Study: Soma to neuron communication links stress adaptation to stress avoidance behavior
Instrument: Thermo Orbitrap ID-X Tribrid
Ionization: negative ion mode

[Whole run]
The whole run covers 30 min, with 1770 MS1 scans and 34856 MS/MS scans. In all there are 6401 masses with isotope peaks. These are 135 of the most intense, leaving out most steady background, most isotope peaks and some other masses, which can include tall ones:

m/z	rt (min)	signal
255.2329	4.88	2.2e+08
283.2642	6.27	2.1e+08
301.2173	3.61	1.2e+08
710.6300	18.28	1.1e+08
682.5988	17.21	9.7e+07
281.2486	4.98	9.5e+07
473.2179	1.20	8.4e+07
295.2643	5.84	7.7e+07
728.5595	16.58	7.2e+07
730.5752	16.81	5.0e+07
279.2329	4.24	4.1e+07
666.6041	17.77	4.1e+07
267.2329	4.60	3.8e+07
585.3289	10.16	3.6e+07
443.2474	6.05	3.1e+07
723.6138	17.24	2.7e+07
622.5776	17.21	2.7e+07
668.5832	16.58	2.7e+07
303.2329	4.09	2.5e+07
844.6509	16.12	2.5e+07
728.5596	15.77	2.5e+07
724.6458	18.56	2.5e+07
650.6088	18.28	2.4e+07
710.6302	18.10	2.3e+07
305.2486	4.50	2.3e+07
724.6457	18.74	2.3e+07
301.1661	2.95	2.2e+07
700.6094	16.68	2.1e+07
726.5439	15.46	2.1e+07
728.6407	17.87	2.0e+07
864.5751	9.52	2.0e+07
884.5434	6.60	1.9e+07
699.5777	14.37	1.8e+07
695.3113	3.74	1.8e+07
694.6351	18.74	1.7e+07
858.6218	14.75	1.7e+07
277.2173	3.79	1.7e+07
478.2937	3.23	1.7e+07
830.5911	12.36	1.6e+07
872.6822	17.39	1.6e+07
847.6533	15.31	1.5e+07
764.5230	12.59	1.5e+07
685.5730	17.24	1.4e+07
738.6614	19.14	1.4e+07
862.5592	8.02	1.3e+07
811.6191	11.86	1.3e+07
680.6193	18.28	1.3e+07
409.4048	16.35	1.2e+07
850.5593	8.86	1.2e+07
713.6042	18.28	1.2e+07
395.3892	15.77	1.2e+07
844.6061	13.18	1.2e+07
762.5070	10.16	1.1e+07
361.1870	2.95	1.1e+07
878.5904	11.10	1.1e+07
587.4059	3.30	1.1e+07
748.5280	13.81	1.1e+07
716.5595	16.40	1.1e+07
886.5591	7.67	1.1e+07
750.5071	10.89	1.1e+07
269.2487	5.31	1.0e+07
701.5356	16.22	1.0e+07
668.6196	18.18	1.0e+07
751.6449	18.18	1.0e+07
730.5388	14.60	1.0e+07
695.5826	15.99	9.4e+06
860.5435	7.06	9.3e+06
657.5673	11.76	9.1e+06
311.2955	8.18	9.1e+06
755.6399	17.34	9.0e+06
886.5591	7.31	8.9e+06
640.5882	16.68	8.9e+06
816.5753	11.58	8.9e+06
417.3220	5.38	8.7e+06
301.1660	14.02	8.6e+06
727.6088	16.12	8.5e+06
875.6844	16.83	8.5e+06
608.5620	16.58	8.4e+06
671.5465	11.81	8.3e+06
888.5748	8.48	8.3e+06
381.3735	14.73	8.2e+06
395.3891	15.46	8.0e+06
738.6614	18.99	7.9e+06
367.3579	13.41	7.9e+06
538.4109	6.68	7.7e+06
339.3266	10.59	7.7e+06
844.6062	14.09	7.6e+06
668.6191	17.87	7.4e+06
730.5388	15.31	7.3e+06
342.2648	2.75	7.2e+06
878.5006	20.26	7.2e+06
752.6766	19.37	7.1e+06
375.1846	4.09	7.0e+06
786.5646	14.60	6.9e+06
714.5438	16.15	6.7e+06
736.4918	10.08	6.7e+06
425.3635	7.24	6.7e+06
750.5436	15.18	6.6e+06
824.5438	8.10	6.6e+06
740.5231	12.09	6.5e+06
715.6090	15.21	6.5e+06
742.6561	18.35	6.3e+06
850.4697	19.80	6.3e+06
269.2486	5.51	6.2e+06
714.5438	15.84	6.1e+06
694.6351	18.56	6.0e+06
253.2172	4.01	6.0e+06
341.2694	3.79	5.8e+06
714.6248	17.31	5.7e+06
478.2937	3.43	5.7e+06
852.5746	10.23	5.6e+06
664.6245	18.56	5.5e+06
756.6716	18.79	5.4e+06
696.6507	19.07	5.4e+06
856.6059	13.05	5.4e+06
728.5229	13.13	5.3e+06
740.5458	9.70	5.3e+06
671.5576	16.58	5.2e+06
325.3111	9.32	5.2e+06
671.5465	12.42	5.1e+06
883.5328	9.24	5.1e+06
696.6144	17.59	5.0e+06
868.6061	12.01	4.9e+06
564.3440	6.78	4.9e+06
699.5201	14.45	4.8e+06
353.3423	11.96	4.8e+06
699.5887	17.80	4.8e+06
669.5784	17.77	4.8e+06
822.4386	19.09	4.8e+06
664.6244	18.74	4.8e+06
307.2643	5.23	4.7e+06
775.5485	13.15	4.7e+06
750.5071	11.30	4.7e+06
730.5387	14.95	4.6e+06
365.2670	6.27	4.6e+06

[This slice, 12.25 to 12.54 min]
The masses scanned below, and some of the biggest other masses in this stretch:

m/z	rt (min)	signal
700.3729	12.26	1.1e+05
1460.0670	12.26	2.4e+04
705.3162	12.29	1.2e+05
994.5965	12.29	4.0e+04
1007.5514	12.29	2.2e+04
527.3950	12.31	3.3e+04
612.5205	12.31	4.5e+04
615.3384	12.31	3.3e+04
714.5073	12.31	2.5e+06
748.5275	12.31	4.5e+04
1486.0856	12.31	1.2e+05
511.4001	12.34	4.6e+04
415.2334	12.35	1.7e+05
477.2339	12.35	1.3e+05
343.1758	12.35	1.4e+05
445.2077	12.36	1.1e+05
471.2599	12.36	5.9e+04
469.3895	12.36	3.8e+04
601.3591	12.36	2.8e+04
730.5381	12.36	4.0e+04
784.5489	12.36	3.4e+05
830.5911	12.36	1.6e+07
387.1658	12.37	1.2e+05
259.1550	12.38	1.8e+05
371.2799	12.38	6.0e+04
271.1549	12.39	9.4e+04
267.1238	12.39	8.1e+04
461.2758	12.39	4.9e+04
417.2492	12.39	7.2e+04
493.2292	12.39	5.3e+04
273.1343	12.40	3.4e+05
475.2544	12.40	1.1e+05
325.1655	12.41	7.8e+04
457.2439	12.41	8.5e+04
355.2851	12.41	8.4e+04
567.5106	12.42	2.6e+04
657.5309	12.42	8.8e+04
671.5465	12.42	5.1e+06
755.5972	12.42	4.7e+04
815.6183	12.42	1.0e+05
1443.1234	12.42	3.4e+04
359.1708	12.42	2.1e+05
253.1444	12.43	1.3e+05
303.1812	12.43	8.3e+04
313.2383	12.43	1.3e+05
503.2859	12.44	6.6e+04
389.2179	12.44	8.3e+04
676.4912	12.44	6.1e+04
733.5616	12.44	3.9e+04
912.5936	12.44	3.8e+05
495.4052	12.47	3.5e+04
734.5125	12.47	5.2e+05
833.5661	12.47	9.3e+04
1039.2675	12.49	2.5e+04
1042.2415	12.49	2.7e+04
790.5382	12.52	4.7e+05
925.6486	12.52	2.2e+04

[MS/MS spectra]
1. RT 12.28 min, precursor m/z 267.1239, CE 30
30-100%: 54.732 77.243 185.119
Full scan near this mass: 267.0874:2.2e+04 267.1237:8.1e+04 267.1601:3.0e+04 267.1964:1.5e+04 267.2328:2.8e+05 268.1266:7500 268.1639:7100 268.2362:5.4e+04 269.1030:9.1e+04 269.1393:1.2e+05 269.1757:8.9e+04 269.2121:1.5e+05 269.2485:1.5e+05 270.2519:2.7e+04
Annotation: Ion formula probably C14H19O5-. A better scan would help confirm this. The spectrum may be mixed.

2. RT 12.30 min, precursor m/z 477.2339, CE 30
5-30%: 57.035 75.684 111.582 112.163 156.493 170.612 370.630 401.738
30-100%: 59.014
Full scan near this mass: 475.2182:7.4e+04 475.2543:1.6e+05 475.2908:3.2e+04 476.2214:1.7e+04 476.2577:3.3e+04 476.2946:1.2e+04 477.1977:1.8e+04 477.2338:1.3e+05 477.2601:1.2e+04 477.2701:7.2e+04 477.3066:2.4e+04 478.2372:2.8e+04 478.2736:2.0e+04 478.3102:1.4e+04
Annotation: Ion formula probably C22H37O11-. Some main peaks are unassigned, so the spectrum may be mixed.

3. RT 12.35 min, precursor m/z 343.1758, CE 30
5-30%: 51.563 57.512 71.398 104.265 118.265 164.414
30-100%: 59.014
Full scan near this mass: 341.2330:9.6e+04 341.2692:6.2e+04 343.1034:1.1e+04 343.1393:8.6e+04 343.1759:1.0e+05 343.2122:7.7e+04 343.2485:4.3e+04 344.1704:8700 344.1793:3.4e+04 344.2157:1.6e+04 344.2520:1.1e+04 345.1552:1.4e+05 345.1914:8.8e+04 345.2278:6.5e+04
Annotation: Ion formula C17H27O7-; adduct and structure open. A better scan would help confirm this. The spectrum may be mixed.

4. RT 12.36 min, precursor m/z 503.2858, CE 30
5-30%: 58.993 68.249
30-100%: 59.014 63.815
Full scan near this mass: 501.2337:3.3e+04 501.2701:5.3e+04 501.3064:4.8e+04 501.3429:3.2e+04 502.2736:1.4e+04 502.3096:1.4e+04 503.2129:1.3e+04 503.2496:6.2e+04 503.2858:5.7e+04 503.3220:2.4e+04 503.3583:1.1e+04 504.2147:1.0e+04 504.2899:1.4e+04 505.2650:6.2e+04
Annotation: Ion formula probably C25H43O10-. Another ion of the same compound would help confirm this. The spectrum may be mixed.
Fragment ions:
- 59.014: C2H3O2-

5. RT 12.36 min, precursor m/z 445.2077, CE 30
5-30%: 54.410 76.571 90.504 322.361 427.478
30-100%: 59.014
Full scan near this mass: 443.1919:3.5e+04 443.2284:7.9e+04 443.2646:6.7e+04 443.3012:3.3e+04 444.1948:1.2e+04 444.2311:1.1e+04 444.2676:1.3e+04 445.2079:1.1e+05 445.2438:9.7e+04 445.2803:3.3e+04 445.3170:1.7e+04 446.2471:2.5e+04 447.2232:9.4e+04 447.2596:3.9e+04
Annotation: Ion formula probably C21H33O10-. A better scan would help confirm this. The spectrum may be mixed.
Fragment ions:
- 59.014: C2H3O2-

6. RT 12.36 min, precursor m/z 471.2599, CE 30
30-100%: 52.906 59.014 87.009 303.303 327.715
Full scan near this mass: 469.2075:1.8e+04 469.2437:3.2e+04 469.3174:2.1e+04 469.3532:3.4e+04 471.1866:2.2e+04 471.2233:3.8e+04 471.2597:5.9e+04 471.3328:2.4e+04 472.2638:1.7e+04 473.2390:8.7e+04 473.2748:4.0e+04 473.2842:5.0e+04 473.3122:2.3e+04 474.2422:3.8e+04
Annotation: Ion formula probably C24H39O9-. Another ion of the same compound would help confirm this. The spectrum may be mixed.
Fragment ions:
- 87.009: C3H3O3-
- 59.014: C2H3O2-

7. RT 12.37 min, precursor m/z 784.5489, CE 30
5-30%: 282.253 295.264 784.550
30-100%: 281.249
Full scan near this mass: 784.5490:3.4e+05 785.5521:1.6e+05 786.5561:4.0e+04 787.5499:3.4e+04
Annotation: Ion formula probably C43H79NO9P-.
Fragment ions:
- 784.550: precursor
- 295.264: C19H35O2-
- 281.249: C18H33O2-
Possible structures for C43H80NO9P [M-H]- (probability):
- CCCCCCCCC=CCCCCCCCC(=O)OCC(COP(=O)(O)OCCNC(C)=O)OC(=O)CCCCCCCC=CCCCCCCCC, p=0.07
- CCCCCCCCC=CCCCCCCCC(=O)OCC(COP(=O)(O)OCC(N)C(C)=O)OC(=O)CCCCCCCC=CCCCCCCCC, p=0.03
- CCCCCCC=CCCCCCCCCCC(=O)OCC(COP(=O)(O)OCCNC(=O)CCCCCCCC=CCCCCCCCC)OC(C)=O, p=0.03
- something else, p=0.87

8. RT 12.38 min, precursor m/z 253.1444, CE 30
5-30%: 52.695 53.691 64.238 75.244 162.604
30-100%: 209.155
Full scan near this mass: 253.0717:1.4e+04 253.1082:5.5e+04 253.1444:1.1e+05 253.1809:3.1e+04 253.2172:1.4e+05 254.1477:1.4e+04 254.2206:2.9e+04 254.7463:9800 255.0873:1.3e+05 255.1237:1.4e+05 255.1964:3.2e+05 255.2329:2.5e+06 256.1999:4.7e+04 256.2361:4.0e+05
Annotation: C14H21O4-; most likely C14H22O4 as [M-H]-. No structure assigned. A better scan would help confirm this. The spectrum may be mixed.
Fragment ions:
- 209.155: C13H21O2-
Possible structures for C14H22O4 [M-H]- (probability):
- C=C1C(=O)OC(CCCCCCCC)C1C(=O)O, p=0.23
- 4-methyl-2-octyl-5-oxo-2H-furan-3-carboxylic acid, CCCCCCCCC1OC(=O)C(C)=C1C(=O)O, p=0.03
- something else, p=0.74

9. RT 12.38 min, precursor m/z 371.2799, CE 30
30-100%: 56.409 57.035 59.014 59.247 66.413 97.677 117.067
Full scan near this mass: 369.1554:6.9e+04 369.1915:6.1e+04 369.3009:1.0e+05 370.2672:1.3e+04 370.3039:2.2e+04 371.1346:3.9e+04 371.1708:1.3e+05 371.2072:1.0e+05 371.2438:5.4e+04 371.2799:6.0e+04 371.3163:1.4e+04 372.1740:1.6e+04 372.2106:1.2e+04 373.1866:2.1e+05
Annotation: Ion formula C21H39O5-; adduct and structure open. Some main peaks are unassigned, so the spectrum may be mixed. The spectrum may be mixed.

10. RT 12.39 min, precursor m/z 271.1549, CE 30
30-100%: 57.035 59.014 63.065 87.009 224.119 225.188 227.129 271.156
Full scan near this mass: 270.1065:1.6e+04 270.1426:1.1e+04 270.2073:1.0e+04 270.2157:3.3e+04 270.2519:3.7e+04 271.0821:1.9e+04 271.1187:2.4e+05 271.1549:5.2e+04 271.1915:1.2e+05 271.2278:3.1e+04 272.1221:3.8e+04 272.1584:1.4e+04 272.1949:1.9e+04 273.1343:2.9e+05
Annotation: Ion formula probably C14H23O5-. A better scan would help confirm this. The spectrum may be mixed.
Fragment ions:
- 271.156: precursor
- 227.129: C12H19O4-
- 87.009: C3H3O3-
- 59.014: C2H3O2-
- 57.035: C3H5O-

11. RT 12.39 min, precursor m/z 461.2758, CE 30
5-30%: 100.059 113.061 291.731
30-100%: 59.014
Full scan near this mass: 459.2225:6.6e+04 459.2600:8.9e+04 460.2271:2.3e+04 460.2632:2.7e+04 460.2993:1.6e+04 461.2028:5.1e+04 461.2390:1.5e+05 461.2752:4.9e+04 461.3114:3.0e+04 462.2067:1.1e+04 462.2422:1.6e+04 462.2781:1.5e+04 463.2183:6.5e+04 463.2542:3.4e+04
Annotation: Ion formula probably C23H41O9-. Another ion of the same compound would help confirm this. The spectrum may be mixed.
Fragment ions:
- 113.061: C6H9O2-
- 59.014: C2H3O2-

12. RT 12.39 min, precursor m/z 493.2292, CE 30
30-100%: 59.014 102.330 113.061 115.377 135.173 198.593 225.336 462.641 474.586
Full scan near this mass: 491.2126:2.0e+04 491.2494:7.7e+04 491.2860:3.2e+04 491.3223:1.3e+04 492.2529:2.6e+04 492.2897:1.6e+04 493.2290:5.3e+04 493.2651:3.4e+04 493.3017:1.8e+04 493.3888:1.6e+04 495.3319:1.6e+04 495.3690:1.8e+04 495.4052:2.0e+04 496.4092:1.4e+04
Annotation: Ion formula probably C22H37O12-. Another ion of the same compound would help confirm this. Some main peaks are unassigned, so the spectrum may be mixed. The spectrum may be mixed.

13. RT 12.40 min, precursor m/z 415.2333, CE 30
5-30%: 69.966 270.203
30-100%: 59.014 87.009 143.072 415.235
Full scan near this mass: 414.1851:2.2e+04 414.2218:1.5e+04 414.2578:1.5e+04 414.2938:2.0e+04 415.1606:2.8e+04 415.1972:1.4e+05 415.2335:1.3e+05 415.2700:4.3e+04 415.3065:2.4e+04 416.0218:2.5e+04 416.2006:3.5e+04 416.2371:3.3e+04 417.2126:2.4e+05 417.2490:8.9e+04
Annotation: Ion formula C21H35O8-; adduct and structure open.
Fragment ions:
- 415.235: precursor
- 143.072: C7H11O3-
- 87.009: C3H3O3-
- 59.014: C2H3O2-

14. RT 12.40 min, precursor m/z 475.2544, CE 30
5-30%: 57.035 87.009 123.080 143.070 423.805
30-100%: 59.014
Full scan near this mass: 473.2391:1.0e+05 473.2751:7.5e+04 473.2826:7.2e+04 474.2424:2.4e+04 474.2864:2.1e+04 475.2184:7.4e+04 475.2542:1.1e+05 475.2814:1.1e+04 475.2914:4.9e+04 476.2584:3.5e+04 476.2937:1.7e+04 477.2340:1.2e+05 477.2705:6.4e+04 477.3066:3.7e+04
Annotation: Ion formula C23H39O10-; adduct and structure open.
Fragment ions:
- 87.009: C3H3O3-
- 59.014: C2H3O2-
- 57.035: C3H5O-

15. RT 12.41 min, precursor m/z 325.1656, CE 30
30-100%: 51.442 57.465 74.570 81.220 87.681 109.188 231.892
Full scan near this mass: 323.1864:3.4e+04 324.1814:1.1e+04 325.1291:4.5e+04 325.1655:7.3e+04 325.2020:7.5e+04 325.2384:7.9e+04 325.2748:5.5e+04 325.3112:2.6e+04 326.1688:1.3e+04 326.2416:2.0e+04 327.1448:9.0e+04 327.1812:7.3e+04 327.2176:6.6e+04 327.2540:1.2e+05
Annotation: Ion formula probably C17H25O6-. Another ion of the same compound would help confirm this. The spectrum may be mixed.

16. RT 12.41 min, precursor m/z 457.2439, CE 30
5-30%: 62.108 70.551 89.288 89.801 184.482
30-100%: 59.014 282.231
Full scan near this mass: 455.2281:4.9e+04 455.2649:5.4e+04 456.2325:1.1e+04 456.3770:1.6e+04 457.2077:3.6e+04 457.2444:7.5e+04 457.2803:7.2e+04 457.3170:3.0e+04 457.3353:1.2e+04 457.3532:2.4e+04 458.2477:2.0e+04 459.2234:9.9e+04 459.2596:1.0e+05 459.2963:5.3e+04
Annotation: Ion formula probably C23H37O9-. A better scan would help confirm this. Some main peaks are unassigned, so the spectrum may be mixed. The spectrum may be mixed.

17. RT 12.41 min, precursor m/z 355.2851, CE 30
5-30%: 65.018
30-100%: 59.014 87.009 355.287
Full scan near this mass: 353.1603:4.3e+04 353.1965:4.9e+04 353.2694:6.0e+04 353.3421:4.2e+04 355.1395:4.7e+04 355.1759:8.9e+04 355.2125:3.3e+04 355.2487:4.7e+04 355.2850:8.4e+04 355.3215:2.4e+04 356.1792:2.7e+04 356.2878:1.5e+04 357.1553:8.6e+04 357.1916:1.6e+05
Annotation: Ion formula C21H39O4-; adduct and structure open.
Fragment ions:
- 355.287: precursor
- 87.009: C3H3O3-
- 59.014: C2H3O2-

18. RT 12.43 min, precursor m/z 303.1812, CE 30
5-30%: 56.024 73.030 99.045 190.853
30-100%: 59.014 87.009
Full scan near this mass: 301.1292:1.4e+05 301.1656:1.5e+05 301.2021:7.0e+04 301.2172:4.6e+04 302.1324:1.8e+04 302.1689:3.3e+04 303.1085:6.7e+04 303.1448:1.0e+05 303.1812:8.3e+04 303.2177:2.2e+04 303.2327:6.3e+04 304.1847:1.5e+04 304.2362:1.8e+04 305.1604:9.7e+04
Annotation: Ion formula C15H27O6-; adduct and structure open.
Fragment ions:
- 99.045: C5H7O2-
- 87.009: C3H3O3-
- 73.030: C3H5O2-
- 59.014: C2H3O2-

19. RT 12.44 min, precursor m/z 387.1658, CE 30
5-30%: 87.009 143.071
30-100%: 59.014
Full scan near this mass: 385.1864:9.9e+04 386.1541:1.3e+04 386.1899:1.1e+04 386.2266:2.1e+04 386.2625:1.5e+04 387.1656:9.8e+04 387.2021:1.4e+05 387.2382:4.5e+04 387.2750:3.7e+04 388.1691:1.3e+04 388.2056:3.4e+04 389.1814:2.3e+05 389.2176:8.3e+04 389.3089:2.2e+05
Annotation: Ion formula C18H27O9-; adduct and structure open.
Fragment ions:
- 143.071: C7H11O3-
- 87.009: C3H3O3-
- 59.014: C2H3O2-

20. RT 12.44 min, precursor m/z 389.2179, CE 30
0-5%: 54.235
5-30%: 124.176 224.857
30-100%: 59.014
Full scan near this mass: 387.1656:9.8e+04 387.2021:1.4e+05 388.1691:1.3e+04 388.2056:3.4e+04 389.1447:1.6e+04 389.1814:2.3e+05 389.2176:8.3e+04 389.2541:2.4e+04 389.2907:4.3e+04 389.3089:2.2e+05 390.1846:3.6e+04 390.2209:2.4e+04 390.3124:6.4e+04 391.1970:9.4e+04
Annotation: Ion formula C19H33O8-; adduct and structure open. A better scan would help confirm this. The spectrum may be mixed.
Fragment ions:
- 59.014: C2H3O2-

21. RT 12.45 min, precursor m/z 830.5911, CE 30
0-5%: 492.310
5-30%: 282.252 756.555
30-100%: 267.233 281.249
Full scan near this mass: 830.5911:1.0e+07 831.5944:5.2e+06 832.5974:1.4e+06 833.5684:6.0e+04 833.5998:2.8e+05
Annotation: Lipid: PC 17:1_18:1 (C43H82NO8P, [M+CH3COO]-).
Fragment ions:
- 756.555: C42H79NO8P-
- 492.310: C24H47NO7P-
- 281.249: C18H33O2-
- 267.233: C17H31O2-

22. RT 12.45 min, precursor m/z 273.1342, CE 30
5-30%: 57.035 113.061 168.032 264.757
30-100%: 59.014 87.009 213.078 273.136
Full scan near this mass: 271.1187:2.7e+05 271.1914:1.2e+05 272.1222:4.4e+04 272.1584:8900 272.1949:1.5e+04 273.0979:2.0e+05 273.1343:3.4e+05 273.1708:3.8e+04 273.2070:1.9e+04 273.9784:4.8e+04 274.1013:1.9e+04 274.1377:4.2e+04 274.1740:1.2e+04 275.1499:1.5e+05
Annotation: Ion formula C13H21O6-; adduct and structure open.
Fragment ions:
- 273.136: precursor
- 213.078: C10H13O5-
- 113.061: C6H9O2-
- 87.009: C3H3O3-
- 59.014: C2H3O2-
- 57.035: C3H5O-

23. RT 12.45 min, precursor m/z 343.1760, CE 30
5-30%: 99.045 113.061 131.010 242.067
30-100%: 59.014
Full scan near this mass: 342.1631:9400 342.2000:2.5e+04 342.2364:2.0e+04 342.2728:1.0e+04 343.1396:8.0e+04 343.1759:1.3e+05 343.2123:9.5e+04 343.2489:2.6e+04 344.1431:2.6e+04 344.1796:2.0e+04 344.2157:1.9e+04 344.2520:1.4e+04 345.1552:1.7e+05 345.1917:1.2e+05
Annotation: Ion formula C17H27O7-; adduct and structure open.
Fragment ions:
- 113.061: C6H9O2-
- 99.045: C5H7O2-
- 59.014: C2H3O2-

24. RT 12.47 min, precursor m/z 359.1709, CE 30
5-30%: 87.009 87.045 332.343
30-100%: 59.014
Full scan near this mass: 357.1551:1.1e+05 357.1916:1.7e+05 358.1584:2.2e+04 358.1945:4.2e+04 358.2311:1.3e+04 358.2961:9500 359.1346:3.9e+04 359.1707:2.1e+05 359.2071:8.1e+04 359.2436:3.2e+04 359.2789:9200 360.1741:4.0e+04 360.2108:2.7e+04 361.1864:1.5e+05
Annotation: Ion formula C17H27O8-; adduct and structure open.
Fragment ions:
- 87.045: C4H7O2-
- 87.009: C3H3O3-
- 59.014: C2H3O2-

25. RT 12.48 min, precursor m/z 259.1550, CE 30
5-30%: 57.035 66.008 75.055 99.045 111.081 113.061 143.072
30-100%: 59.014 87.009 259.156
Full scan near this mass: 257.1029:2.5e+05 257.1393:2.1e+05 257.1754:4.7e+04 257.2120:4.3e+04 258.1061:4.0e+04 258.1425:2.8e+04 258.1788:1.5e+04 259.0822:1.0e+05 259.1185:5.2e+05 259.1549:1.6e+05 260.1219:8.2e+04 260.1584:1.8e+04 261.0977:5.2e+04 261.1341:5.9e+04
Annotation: Ion formula C13H23O5-; adduct and structure open.
Fragment ions:
- 259.156: precursor
- 143.072: C7H11O3-
- 113.061: C6H9O2-
- 111.081: C7H11O-
- 99.045: C5H7O2-
- 87.009: C3H3O3-
- 59.014: C2H3O2-
- 57.035: C3H5O-

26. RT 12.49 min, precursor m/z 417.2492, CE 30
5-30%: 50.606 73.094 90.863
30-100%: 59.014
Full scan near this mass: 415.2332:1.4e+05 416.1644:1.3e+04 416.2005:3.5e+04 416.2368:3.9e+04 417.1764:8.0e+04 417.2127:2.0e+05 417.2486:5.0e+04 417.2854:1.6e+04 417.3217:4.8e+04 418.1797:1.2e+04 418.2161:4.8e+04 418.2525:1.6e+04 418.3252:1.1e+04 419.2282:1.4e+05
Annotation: Ion formula C21H37O8-; adduct and structure open. The spectrum may be mixed.
Fragment ions:
- 59.014: C2H3O2-

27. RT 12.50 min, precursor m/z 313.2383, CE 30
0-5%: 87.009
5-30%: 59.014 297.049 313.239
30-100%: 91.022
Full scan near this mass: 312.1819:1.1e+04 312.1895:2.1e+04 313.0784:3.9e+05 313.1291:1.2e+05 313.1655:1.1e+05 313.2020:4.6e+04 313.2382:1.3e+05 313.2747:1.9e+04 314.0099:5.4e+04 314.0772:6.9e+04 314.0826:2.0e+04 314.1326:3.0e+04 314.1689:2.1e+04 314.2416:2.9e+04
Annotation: Ion formula C18H33O4-; adduct and structure open. A better scan would help confirm this. Some main peaks are unassigned, so the spectrum may be mixed. The spectrum may be mixed.

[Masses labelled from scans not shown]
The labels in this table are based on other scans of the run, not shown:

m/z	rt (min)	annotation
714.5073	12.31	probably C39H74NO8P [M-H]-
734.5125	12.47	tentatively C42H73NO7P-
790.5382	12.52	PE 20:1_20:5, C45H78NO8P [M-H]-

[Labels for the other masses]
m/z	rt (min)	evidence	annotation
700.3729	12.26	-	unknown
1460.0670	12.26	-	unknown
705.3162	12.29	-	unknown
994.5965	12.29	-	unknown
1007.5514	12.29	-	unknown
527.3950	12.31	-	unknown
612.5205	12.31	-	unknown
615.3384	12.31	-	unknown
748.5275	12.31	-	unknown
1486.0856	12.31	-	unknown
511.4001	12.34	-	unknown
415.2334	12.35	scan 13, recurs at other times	C21H35O8- (perhaps background, or a peak's tail)
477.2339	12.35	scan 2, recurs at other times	tentatively C22H37O11- (the spectrum may be mixed) (perhaps background, or a peak's tail)
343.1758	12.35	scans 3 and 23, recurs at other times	probably C17H27O7- (the spectrum may be mixed) (perhaps background, or a peak's tail)
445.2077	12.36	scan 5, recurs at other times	tentatively C21H33O10- (the spectrum may be mixed) (perhaps background, or a peak's tail)
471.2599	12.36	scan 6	tentatively C24H39O9- (the spectrum may be mixed)
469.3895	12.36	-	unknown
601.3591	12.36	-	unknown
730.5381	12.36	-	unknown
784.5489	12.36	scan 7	tentatively C43H79NO9P-
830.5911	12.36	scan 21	PC 17:1_18:1, C43H82NO8P [M+CH3COO]-
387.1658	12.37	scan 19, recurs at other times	C18H27O9- (perhaps background, or a peak's tail)
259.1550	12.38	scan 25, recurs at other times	C13H23O5- (perhaps background, or a peak's tail)
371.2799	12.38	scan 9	probably C21H39O5- (the spectrum may be mixed)
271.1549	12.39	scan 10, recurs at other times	tentatively C14H23O5- (the spectrum may be mixed) (perhaps background, or a peak's tail)
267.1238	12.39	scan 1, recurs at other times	tentatively C14H19O5- (the spectrum may be mixed) (perhaps background, or a peak's tail)
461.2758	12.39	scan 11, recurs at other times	tentatively C23H41O9- (the spectrum may be mixed) (perhaps background, or a peak's tail)
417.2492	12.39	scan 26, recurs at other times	C21H37O8- (the spectrum may be mixed) (perhaps background, or a peak's tail)
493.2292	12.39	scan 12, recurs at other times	tentatively C22H37O12- (the spectrum may be mixed) (perhaps background, or a peak's tail)
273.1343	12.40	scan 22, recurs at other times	C13H21O6- (perhaps background, or a peak's tail)
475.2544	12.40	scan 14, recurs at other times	C23H39O10- (perhaps background, or a peak's tail)
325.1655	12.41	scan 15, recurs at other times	tentatively C17H25O6- (the spectrum may be mixed) (perhaps background, or a peak's tail)
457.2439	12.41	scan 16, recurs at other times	tentatively C23H37O9- (the spectrum may be mixed) (perhaps background, or a peak's tail)
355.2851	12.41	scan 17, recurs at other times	C21H39O4- (perhaps background, or a peak's tail)
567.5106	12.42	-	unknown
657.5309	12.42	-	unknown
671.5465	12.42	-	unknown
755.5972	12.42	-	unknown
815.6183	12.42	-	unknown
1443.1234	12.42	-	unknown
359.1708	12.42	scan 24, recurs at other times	C17H27O8- (perhaps background, or a peak's tail)
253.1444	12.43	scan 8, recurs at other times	probably C14H22O4 [M-H]- (the spectrum may be mixed) (perhaps background, or a peak's tail)
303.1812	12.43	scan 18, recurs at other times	C15H27O6- (perhaps background, or a peak's tail)
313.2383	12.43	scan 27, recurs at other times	probably C18H33O4- (the spectrum may be mixed) (perhaps background, or a peak's tail)
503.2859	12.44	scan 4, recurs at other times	tentatively C25H43O10- (the spectrum may be mixed) (perhaps background, or a peak's tail)
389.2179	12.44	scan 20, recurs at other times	probably C19H33O8- (the spectrum may be mixed) (perhaps background, or a peak's tail)
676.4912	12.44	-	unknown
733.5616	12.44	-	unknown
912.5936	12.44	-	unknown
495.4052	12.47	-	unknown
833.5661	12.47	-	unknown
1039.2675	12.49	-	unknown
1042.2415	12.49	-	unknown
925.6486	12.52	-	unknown